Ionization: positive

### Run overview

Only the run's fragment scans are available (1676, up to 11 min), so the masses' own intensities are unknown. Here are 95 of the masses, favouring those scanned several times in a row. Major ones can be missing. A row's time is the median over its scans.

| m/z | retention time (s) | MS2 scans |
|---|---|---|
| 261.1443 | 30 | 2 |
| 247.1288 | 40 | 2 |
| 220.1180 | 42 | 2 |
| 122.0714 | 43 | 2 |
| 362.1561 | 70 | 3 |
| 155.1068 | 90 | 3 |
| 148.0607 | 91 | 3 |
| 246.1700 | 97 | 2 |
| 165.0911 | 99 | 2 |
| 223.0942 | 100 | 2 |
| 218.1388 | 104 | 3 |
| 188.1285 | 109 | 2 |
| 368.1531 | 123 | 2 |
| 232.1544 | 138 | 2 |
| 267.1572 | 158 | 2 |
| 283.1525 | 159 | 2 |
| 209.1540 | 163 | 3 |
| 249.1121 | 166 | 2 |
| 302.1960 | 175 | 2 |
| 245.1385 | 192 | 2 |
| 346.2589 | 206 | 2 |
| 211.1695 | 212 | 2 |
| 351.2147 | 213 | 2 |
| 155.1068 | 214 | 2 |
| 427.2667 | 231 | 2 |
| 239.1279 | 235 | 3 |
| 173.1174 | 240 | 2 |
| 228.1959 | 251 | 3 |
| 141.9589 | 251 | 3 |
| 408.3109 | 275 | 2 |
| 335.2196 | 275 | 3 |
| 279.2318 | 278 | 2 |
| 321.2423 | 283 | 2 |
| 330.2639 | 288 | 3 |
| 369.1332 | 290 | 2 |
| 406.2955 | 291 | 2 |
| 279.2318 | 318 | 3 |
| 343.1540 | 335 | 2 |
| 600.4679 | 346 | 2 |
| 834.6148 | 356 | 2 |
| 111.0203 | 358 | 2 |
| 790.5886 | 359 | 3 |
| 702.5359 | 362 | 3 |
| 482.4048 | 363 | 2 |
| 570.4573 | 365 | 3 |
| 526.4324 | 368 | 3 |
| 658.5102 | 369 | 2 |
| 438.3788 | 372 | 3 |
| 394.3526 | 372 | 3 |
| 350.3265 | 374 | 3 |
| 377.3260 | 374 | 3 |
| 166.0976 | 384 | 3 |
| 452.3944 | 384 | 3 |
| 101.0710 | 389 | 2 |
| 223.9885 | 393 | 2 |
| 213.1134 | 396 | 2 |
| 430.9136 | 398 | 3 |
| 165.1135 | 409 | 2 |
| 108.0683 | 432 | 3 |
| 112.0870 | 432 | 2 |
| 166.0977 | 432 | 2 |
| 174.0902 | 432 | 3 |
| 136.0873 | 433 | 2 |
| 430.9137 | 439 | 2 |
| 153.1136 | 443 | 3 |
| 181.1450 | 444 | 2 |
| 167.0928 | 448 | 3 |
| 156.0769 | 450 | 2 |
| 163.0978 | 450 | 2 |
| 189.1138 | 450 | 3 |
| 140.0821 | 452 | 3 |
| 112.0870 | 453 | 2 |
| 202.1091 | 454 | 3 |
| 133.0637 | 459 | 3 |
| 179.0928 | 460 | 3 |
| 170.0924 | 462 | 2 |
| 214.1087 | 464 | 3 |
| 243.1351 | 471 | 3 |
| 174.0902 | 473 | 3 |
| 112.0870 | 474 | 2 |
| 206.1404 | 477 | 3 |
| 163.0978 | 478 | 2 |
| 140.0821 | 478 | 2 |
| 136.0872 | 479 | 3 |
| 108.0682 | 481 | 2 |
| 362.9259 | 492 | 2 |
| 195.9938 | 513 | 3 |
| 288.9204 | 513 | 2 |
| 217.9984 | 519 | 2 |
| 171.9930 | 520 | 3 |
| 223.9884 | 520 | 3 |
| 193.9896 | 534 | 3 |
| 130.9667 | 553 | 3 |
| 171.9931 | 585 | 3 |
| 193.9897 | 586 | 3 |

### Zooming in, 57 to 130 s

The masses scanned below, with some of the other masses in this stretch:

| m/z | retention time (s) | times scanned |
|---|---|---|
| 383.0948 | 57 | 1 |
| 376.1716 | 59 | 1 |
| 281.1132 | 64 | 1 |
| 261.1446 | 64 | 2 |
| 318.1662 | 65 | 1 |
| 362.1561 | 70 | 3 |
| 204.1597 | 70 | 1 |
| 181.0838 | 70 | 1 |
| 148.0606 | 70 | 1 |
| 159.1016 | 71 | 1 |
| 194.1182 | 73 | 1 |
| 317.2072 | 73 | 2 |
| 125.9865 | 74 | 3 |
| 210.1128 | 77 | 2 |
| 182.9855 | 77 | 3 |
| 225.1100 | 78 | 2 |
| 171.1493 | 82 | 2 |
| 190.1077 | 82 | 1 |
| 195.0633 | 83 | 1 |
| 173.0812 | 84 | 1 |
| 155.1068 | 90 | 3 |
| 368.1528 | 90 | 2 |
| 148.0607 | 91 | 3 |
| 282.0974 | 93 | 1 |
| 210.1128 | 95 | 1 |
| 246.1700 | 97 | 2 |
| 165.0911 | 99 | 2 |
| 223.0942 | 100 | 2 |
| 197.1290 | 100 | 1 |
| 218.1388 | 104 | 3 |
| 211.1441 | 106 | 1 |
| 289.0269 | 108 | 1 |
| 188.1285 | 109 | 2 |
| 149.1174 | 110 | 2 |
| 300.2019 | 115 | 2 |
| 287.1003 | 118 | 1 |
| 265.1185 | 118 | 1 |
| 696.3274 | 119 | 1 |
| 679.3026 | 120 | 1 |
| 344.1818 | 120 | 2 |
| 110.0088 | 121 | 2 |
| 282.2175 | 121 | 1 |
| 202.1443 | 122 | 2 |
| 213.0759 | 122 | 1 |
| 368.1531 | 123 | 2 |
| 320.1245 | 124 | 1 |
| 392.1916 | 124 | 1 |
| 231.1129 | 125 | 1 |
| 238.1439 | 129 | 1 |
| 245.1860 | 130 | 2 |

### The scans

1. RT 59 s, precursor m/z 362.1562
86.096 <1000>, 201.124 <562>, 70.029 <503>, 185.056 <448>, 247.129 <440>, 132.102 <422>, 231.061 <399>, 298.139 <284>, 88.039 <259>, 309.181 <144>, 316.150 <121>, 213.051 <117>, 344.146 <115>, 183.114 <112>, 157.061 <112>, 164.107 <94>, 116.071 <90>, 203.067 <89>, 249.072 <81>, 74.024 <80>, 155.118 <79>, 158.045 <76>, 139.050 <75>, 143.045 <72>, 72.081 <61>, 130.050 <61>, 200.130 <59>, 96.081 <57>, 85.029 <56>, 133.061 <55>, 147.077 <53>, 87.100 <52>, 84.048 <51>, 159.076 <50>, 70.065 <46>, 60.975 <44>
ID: Ion C14H24N3O8+, likely [M+H]+ of C14H23N3O8; structure open. (p = 0.96).
Peak formulas, by exact mass:
- 344.146 C14H22N3O7+ (loss of H2O)
- 316.150 C13H22N3O6+ (loss of CH2O2)
- 298.139 C13H20N3O5+ (loss of CH2O2 + H2O)
- 249.072 C8H13N2O7+
- 247.129 C10H19N2O5+
- 231.061 C8H11N2O6+
- 213.051 C8H9N2O5+
- 203.067 C7H11N2O5+
- 201.124 C9H17N2O3+
- 185.056 C7H9N2O4+
- 183.114 C9H15N2O2+
- 164.107 C10H14NO+
- 159.076 C6H11N2O3+
- 158.045 C6H8NO4+
- 157.061 C6H9N2O3+
- 155.118 C8H15N2O+
- 147.077 C5H11N2O3+
- 143.045 C5H7N2O3+
- 139.050 C6H7N2O2+
- 133.061 C4H9N2O3+
- 132.102 C6H14NO2+
- 130.050 C5H8NO3+
- 116.071 C5H10NO2+
- 96.081 C6H10N+
- 88.039 C3H6NO2+
- 86.096 C5H12N+
- 85.029 C4H5O2+
- 74.024 C2H4NO2+
- 72.081 C4H10N+
- 70.065 C4H8N+
- 70.029 C3H4NO+
Possible structures for C14H23N3O8 [M+H]+ (probability):
- Asp-Asp-Ile, CCC(C)C(NC(=O)C(CC(=O)O)NC(=O)C(N)CC(=O)O)C(=O)O 0.12
- Asp-Asp-Leu, CC(C)CC(NC(=O)C(CC(=O)O)NC(=O)C(N)CC(=O)O)C(=O)O 0.11
- something else 0.77

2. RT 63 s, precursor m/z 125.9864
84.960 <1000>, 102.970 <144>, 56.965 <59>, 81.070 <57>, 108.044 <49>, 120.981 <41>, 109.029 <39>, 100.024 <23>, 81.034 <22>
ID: Reads as calcium adduct ion (CaC3H4NO2+). (p = 0.65)

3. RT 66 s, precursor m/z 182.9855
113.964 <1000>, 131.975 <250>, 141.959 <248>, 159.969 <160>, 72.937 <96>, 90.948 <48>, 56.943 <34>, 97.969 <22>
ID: Likely inorganic or metal-containing ion. (p = 0.80)

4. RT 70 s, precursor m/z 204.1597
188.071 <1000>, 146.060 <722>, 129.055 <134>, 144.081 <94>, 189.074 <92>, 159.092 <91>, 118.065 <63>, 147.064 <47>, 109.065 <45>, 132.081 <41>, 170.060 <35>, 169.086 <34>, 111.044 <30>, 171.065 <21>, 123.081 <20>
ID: Composition C10H22NO3+; not identified further. A better scan would help confirm this. Much of the strong signal is not assigned to this ion.

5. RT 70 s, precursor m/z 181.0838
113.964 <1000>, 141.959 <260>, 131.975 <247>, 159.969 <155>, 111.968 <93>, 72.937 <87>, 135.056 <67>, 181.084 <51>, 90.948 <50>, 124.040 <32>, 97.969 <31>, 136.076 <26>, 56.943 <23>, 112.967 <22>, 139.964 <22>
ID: Composition C8H14NaO3+; not identified further. Another ion of the same compound would help confirm this. Much of the strong signal is not assigned to this ion.

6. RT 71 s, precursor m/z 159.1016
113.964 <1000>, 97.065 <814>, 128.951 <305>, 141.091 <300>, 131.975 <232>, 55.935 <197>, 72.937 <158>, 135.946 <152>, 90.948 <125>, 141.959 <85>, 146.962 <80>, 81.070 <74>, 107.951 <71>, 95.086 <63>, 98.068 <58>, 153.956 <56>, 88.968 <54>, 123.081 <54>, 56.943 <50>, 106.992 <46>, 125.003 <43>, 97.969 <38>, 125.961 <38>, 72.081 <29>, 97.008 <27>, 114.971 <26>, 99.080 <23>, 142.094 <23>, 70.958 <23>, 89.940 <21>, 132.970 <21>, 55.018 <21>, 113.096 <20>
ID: Ion C8H15O3+, likely [M+H]+ of C8H14O3; structure open. Much of the strong signal is not assigned to this ion.

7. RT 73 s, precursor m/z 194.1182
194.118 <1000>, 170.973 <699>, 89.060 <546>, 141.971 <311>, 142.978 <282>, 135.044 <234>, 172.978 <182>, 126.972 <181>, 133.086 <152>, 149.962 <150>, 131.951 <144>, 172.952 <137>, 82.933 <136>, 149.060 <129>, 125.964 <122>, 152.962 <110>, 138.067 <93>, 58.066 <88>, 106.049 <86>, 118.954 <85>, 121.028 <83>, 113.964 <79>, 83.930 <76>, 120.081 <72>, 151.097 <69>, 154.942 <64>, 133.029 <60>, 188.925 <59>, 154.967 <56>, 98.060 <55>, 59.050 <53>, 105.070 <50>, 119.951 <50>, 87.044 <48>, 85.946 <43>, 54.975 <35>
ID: Ion formula probably C11H16NO2+. A better scan would help confirm this. Much of the strong signal is not assigned to this ion.

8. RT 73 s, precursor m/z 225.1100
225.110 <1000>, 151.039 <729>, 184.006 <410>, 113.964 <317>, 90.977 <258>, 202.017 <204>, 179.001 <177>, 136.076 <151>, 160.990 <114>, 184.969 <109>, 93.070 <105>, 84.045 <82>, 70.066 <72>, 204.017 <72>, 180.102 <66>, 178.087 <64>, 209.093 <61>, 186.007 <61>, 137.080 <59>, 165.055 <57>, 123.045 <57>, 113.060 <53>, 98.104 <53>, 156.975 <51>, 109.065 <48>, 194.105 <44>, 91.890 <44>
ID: Ion formula probably C10H18NaO4+. A better scan would help confirm this. Much of the strong signal is not assigned to this ion.

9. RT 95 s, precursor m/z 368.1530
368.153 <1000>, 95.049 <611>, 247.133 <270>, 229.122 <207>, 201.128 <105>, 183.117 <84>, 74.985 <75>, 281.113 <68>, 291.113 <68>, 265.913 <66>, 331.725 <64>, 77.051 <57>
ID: Ion formula probably C18H26NO5S+. (p = 0.68).
Peak formulas, by exact mass:
- 368.153 precursor
- 247.133 C15H19O3+
- 229.122 C15H17O2+
- 201.128 C14H17O+
- 183.117 C14H15+
- 95.049 C6H7O+

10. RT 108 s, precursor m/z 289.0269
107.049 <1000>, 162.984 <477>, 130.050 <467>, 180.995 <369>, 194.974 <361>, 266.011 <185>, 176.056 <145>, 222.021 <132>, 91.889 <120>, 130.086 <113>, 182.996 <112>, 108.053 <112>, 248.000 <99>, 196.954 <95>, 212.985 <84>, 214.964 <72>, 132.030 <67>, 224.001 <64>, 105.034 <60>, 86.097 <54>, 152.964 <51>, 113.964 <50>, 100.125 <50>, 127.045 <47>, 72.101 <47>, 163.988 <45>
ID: Small ions: 107.049 C7H7O+, 86.097 C5H12N+.

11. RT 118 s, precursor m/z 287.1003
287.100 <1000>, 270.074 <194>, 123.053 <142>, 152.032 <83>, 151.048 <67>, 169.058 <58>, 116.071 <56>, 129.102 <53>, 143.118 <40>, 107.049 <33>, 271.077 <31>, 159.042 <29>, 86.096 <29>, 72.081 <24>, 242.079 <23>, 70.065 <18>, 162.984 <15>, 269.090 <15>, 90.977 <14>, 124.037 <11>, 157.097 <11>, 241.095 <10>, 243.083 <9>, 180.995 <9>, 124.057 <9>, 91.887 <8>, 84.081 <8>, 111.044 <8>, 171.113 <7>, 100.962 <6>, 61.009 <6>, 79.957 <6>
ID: Phenylacetylglutamine, NC(=O)CCC(NC(=O)Cc1ccccc1)C(=O)O; C13H16N2O4, [M+Na]+. No standard was run. (p = 0.91). Class: Carboxylic acids and derivatives.
Peak formulas, by exact mass:
- 287.100 precursor
- 270.074 C13H13NNaO4+ (loss of NH3)
- 269.090 C13H14N2NaO3+ (loss of H2O)
- 242.079 C12H13NNaO3+ (loss of CH3NO)
- 241.095 C12H14N2NaO2+ (loss of CH2O2)
- 169.058 C5H10N2NaO3+
- 159.042 C8H8NaO2+
- 157.097 C7H13N2O2+
- 152.032 C5H7NNaO3+
- 151.048 C5H8N2NaO2+
- 129.102 C6H13N2O+
- 124.037 C4H7NNaO2+
- 123.053 C4H8N2NaO+
- 116.071 C5H10NO2+
- 111.044 C6H7O2+
- 107.049 C7H7O+
- 86.096 C5H12N+
- 84.081 C5H10N+
- 72.081 C4H10N+
- 70.065 C4H8N+
Possible structures for C13H16N2O4 [M+Na]+ (probability):
- Phenylacetylglutamine, NC(=O)CCC(NC(=O)Cc1ccccc1)C(=O)O 0.91
- something else 0.09

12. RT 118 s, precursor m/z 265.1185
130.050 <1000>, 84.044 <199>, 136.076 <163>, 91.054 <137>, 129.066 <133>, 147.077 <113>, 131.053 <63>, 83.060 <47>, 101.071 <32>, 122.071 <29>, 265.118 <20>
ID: Appears at about the same time as scan 11, and together they fit one molecule, C13H16N2O4, as [M+Na]+ there and [M+H]+ here. [M+H]+ of Phenylacetylglutamine (C13H16N2O4); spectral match. NC(=O)CCC(NC(=O)Cc1ccccc1)C(=O)O. Belongs to Organic acids and derivatives > Carboxylic acids and derivatives.
Peak formulas, by exact mass:
- 265.118 precursor
- 147.077 C5H11N2O3+ (*NC(CCC(N)=O)C(=O)O)
- 136.076 C8H10NO+ (*NC(=O)Cc1ccccc1)
- 130.050 C5H8NO3+ (*C(CCC(N)=O)C(=O)O)
- 129.066 C5H9N2O2+
- 101.071 C4H9N2O+
- 91.054 C7H7+ benzyl/tropylium
- 84.044 C4H6NO+
- 83.060 C4H7N2+

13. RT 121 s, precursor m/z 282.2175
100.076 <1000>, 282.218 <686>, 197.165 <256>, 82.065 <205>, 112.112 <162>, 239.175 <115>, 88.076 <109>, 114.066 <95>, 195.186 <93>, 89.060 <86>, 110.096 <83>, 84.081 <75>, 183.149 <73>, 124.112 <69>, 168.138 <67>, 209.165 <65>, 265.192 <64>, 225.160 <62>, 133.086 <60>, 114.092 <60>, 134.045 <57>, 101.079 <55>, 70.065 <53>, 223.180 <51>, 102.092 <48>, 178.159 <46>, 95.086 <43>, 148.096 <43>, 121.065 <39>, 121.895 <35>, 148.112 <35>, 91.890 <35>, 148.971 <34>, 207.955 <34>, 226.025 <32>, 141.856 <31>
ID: Composition C15H28N3O2+; not identified further. (p = 0.93).
Peak formulas, by exact mass:
- 282.218 precursor
- 265.192 C15H25N2O2+ (loss of NH3)
- 239.175 C13H23N2O2+ (loss of C2H5N)
- 225.160 C12H21N2O2+ (loss of C3H7N)
- 223.180 C13H23N2O+ (loss of C2H5NO)
- 209.165 C12H21N2O+ (loss of C3H7NO)
- 197.165 C11H21N2O+ (loss of C4H7NO)
- 195.186 C12H23N2+ (loss of C3H5NO2)
- 183.149 C10H19N2O+ (loss of C5H9NO)
- 178.159 C12H20N+
- 168.138 C10H18NO+
- 124.112 C8H14N+
- 114.092 C6H12NO+
- 114.066 C4H8N3O+
- 112.112 C7H14N+
- 110.096 C7H12N+
- 102.092 C5H12NO+
- 100.076 C5H10NO+
- 95.086 C7H11+
- 88.076 C4H10NO+
- 84.081 C5H10N+
- 82.065 C5H8N+
- 70.065 C4H8N+

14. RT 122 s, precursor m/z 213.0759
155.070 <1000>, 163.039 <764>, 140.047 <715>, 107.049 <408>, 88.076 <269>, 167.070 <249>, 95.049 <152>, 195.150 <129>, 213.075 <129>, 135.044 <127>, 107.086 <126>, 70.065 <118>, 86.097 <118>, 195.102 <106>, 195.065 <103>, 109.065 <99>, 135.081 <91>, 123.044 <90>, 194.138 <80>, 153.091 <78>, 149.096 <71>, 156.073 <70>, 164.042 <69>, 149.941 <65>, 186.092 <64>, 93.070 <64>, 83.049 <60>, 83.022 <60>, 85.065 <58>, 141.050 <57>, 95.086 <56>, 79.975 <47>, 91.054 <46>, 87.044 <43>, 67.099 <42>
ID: Best formula C10H12O5 as [M+H]+; not identified further.
Peak formulas, by exact mass:
- 213.075 precursor
- 195.065 C10H11O4+ (loss of H2O)
- 167.070 C9H11O3+ (loss of CH2O2)
- 163.039 C9H7O3+
- 155.070 C8H11O3+ (loss of C2H2O2)
- 140.047 C7H8O3+•
- 135.081 C9H11O+ (loss of CH2O4)
- 135.044 C8H7O2+ (loss of C2H6O3)
- 123.044 C7H7O2+ (loss of C3H6O3)
- 109.065 C7H9O+
- 107.086 C8H11+
- 107.049 C7H7O+
- 95.086 C7H11+
- 95.049 C6H7O+
- 93.070 C7H9+
- 91.054 C7H7+
- 87.044 C4H7O2+
- 85.065 C5H9O+
- 83.049 C5H7O+

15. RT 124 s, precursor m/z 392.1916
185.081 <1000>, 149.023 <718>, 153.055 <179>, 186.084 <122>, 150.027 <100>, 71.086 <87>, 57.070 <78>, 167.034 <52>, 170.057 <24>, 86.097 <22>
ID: Ion formula probably C17H30NO9+. (p = 0.60).
Peak formulas, by exact mass:
- 185.081 C9H13O4+
- 167.034 C8H7O4+
- 153.055 C8H9O3+
- 149.023 C8H5O3+
- 71.086 C5H11+
- 57.070 C4H9+

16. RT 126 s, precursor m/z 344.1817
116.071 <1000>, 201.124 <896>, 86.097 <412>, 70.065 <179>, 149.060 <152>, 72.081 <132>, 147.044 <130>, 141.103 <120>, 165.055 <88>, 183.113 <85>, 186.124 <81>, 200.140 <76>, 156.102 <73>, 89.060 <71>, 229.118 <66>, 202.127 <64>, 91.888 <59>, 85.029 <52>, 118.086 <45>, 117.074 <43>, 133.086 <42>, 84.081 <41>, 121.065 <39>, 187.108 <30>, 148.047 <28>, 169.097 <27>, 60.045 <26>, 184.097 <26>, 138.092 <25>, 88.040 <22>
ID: Tentatively Asp-Ile-Pro, CCC(C)C(NC(=O)C(N)CC(=O)O)C(=O)N1CCCC1C(=O)O or a related isomer (C15H25N3O6, [M+H]+). (p = 0.55). Class: Carboxylic acids and derivatives.
Peak formulas, by exact mass:
- 229.118 C10H17N2O4+
- 201.124 C9H17N2O3+
- 200.140 C9H18N3O2+
- 186.124 C8H16N3O2+
- 183.113 C9H15N2O2+
- 165.055 C9H9O3+
- 156.102 C8H14NO2+
- 149.060 C9H9O2+
- 147.044 C9H7O2+
- 141.103 C7H13N2O+
- 133.086 C6H13O3+
- 118.086 C5H12NO2+
- 116.071 C5H10NO2+
- 89.060 C4H9O2+
- 86.097 C5H12N+
- 85.029 C4H5O2+
- 84.081 C5H10N+
- 72.081 C4H10N+
- 70.065 C4H8N+

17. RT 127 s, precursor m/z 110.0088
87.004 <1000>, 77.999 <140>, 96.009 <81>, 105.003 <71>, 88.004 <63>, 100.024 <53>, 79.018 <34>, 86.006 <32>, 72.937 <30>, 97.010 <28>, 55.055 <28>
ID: Reads as magnesium adduct ion (MgC3H4NO2+). (p = 0.94)

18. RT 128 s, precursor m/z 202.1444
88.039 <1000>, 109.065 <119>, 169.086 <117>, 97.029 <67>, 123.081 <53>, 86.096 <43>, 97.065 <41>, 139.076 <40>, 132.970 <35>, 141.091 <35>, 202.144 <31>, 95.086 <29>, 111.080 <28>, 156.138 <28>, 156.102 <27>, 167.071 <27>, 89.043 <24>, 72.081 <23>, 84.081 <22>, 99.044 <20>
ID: Ion C10H20NO3+, likely [M+H]+ of C10H19NO3; structure open. (p = 0.84). Class: Carboxylic acids and derivatives.
Peak formulas, by exact mass:
- 202.144 precursor
- 123.081 C8H11O+
- 109.065 C7H9O+
- 97.065 C6H9O+
- 97.029 C5H5O2+
- 88.039 C3H6NO2+
- 86.096 C5H12N+

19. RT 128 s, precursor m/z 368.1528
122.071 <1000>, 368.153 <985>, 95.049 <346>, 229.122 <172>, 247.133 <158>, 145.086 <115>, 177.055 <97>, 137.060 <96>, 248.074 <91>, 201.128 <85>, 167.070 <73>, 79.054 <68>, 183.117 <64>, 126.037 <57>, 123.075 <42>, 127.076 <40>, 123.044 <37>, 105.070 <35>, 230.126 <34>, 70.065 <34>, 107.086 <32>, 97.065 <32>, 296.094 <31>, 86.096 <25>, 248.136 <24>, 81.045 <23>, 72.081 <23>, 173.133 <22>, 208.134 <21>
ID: Ion formula probably C21H23ClN3O+. Another ion of the same compound would help confirm this. (p = 0.52).
Peak formulas, by exact mass:
- 368.153 precursor
- 201.128 C14H17O+
- 183.117 C14H15+
- 122.071 C6H8N3+
- 95.049 C6H7O+
- 79.054 C6H7+

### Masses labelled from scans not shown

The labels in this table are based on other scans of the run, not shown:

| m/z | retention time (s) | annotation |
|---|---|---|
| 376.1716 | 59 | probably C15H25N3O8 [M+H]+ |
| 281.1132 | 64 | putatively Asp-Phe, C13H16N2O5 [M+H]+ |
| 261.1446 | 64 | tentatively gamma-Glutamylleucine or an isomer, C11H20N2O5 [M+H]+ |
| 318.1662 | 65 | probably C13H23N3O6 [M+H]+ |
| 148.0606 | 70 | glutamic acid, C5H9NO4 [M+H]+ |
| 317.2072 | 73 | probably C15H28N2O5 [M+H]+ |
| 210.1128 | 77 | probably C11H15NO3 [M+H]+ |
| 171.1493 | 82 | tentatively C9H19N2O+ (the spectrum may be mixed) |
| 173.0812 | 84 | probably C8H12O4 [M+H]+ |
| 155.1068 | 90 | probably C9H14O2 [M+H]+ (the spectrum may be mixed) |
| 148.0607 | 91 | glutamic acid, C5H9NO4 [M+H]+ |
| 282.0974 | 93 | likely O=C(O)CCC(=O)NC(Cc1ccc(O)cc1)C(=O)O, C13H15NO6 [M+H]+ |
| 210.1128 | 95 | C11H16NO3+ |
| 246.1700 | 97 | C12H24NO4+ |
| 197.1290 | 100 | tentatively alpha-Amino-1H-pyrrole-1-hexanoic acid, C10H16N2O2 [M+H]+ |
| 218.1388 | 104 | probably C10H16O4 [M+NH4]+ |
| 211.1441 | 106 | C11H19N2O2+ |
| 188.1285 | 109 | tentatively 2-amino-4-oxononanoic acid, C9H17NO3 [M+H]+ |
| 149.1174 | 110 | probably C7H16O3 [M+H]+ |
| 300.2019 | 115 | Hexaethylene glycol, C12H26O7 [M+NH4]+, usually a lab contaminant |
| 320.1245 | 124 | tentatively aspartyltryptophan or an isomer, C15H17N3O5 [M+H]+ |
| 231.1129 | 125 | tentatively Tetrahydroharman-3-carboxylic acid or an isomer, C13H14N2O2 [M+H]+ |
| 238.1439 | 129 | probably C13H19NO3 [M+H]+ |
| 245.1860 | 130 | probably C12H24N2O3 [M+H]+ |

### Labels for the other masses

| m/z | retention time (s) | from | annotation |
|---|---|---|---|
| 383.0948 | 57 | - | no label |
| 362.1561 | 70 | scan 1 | probably C14H23N3O8 [M+H]+ |
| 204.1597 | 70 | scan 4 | probably C10H22NO3+ (the spectrum may be mixed) |
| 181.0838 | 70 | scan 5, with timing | probably [M+Na]+ of the molecule that gives 159.1016 (C8H14O3) |
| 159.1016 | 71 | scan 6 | probably C8H14O3 [M+H]+ (the spectrum may be mixed) |
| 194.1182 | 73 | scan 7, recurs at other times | tentatively C11H16NO2+ (the spectrum may be mixed) (perhaps background, or a peak's tail) |
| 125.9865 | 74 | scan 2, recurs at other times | probably a calcium adduct ion (perhaps background, or a peak's tail) |
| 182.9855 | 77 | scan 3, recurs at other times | probably an inorganic or metal-containing ion (perhaps background, or a peak's tail) |
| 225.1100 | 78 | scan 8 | tentatively C10H18NaO4+ (the spectrum may be mixed) |
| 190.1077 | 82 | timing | probably [M+NH4]+ of the molecule that gives 173.0812 (C8H12O4) |
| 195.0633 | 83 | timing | probably [M+Na]+ of the molecule that gives 173.0812 (C8H12O4) |
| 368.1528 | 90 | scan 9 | tentatively C18H26NO5S+ |
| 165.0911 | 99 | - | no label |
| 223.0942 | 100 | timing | probably [M+Na]+ of the molecule that gives 218.1388 (C10H16O4) |
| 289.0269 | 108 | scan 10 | no label |
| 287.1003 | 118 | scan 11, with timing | probably [M+Na]+ of the molecule that gives 265.1185 (putatively Phenylacetylglutamine) |
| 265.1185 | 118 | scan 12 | putatively Phenylacetylglutamine, C13H16N2O4 [M+H]+ |
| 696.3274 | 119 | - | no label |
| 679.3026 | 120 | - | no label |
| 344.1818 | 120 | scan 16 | tentatively Asp-Ile-Pro or an isomer, C15H25N3O6 [M+H]+ |
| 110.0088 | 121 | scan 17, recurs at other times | probably a magnesium adduct ion (perhaps background, or a peak's tail) |
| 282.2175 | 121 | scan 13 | C15H28N3O2+ |
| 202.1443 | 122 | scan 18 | probably C10H19NO3 [M+H]+ |
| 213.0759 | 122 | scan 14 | probably C10H12O5 [M+H]+ |
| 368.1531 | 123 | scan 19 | tentatively C21H23ClN3O+ |
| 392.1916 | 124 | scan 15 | tentatively C17H30NO9+ |

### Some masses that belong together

- At 71 s, 2 masses probably come from one molecule, C8H14O3: 159.1016 [M+H]+ and 181.0838 [M+Na]+.
- At 84 s, 3 masses probably come from one molecule, C8H12O4: 173.0812 [M+H]+, 195.0633 [M+Na]+ and 190.1077 [M+NH4]+.
- At 104 s, 2 masses probably come from one molecule, C10H16O4: 218.1388 [M+NH4]+ and 223.0942 [M+Na]+.
- At 118 s, 2 masses probably come from one molecule, putatively Phenylacetylglutamine (C13H16N2O4): 265.1185 [M+H]+ and 287.1003 [M+Na]+.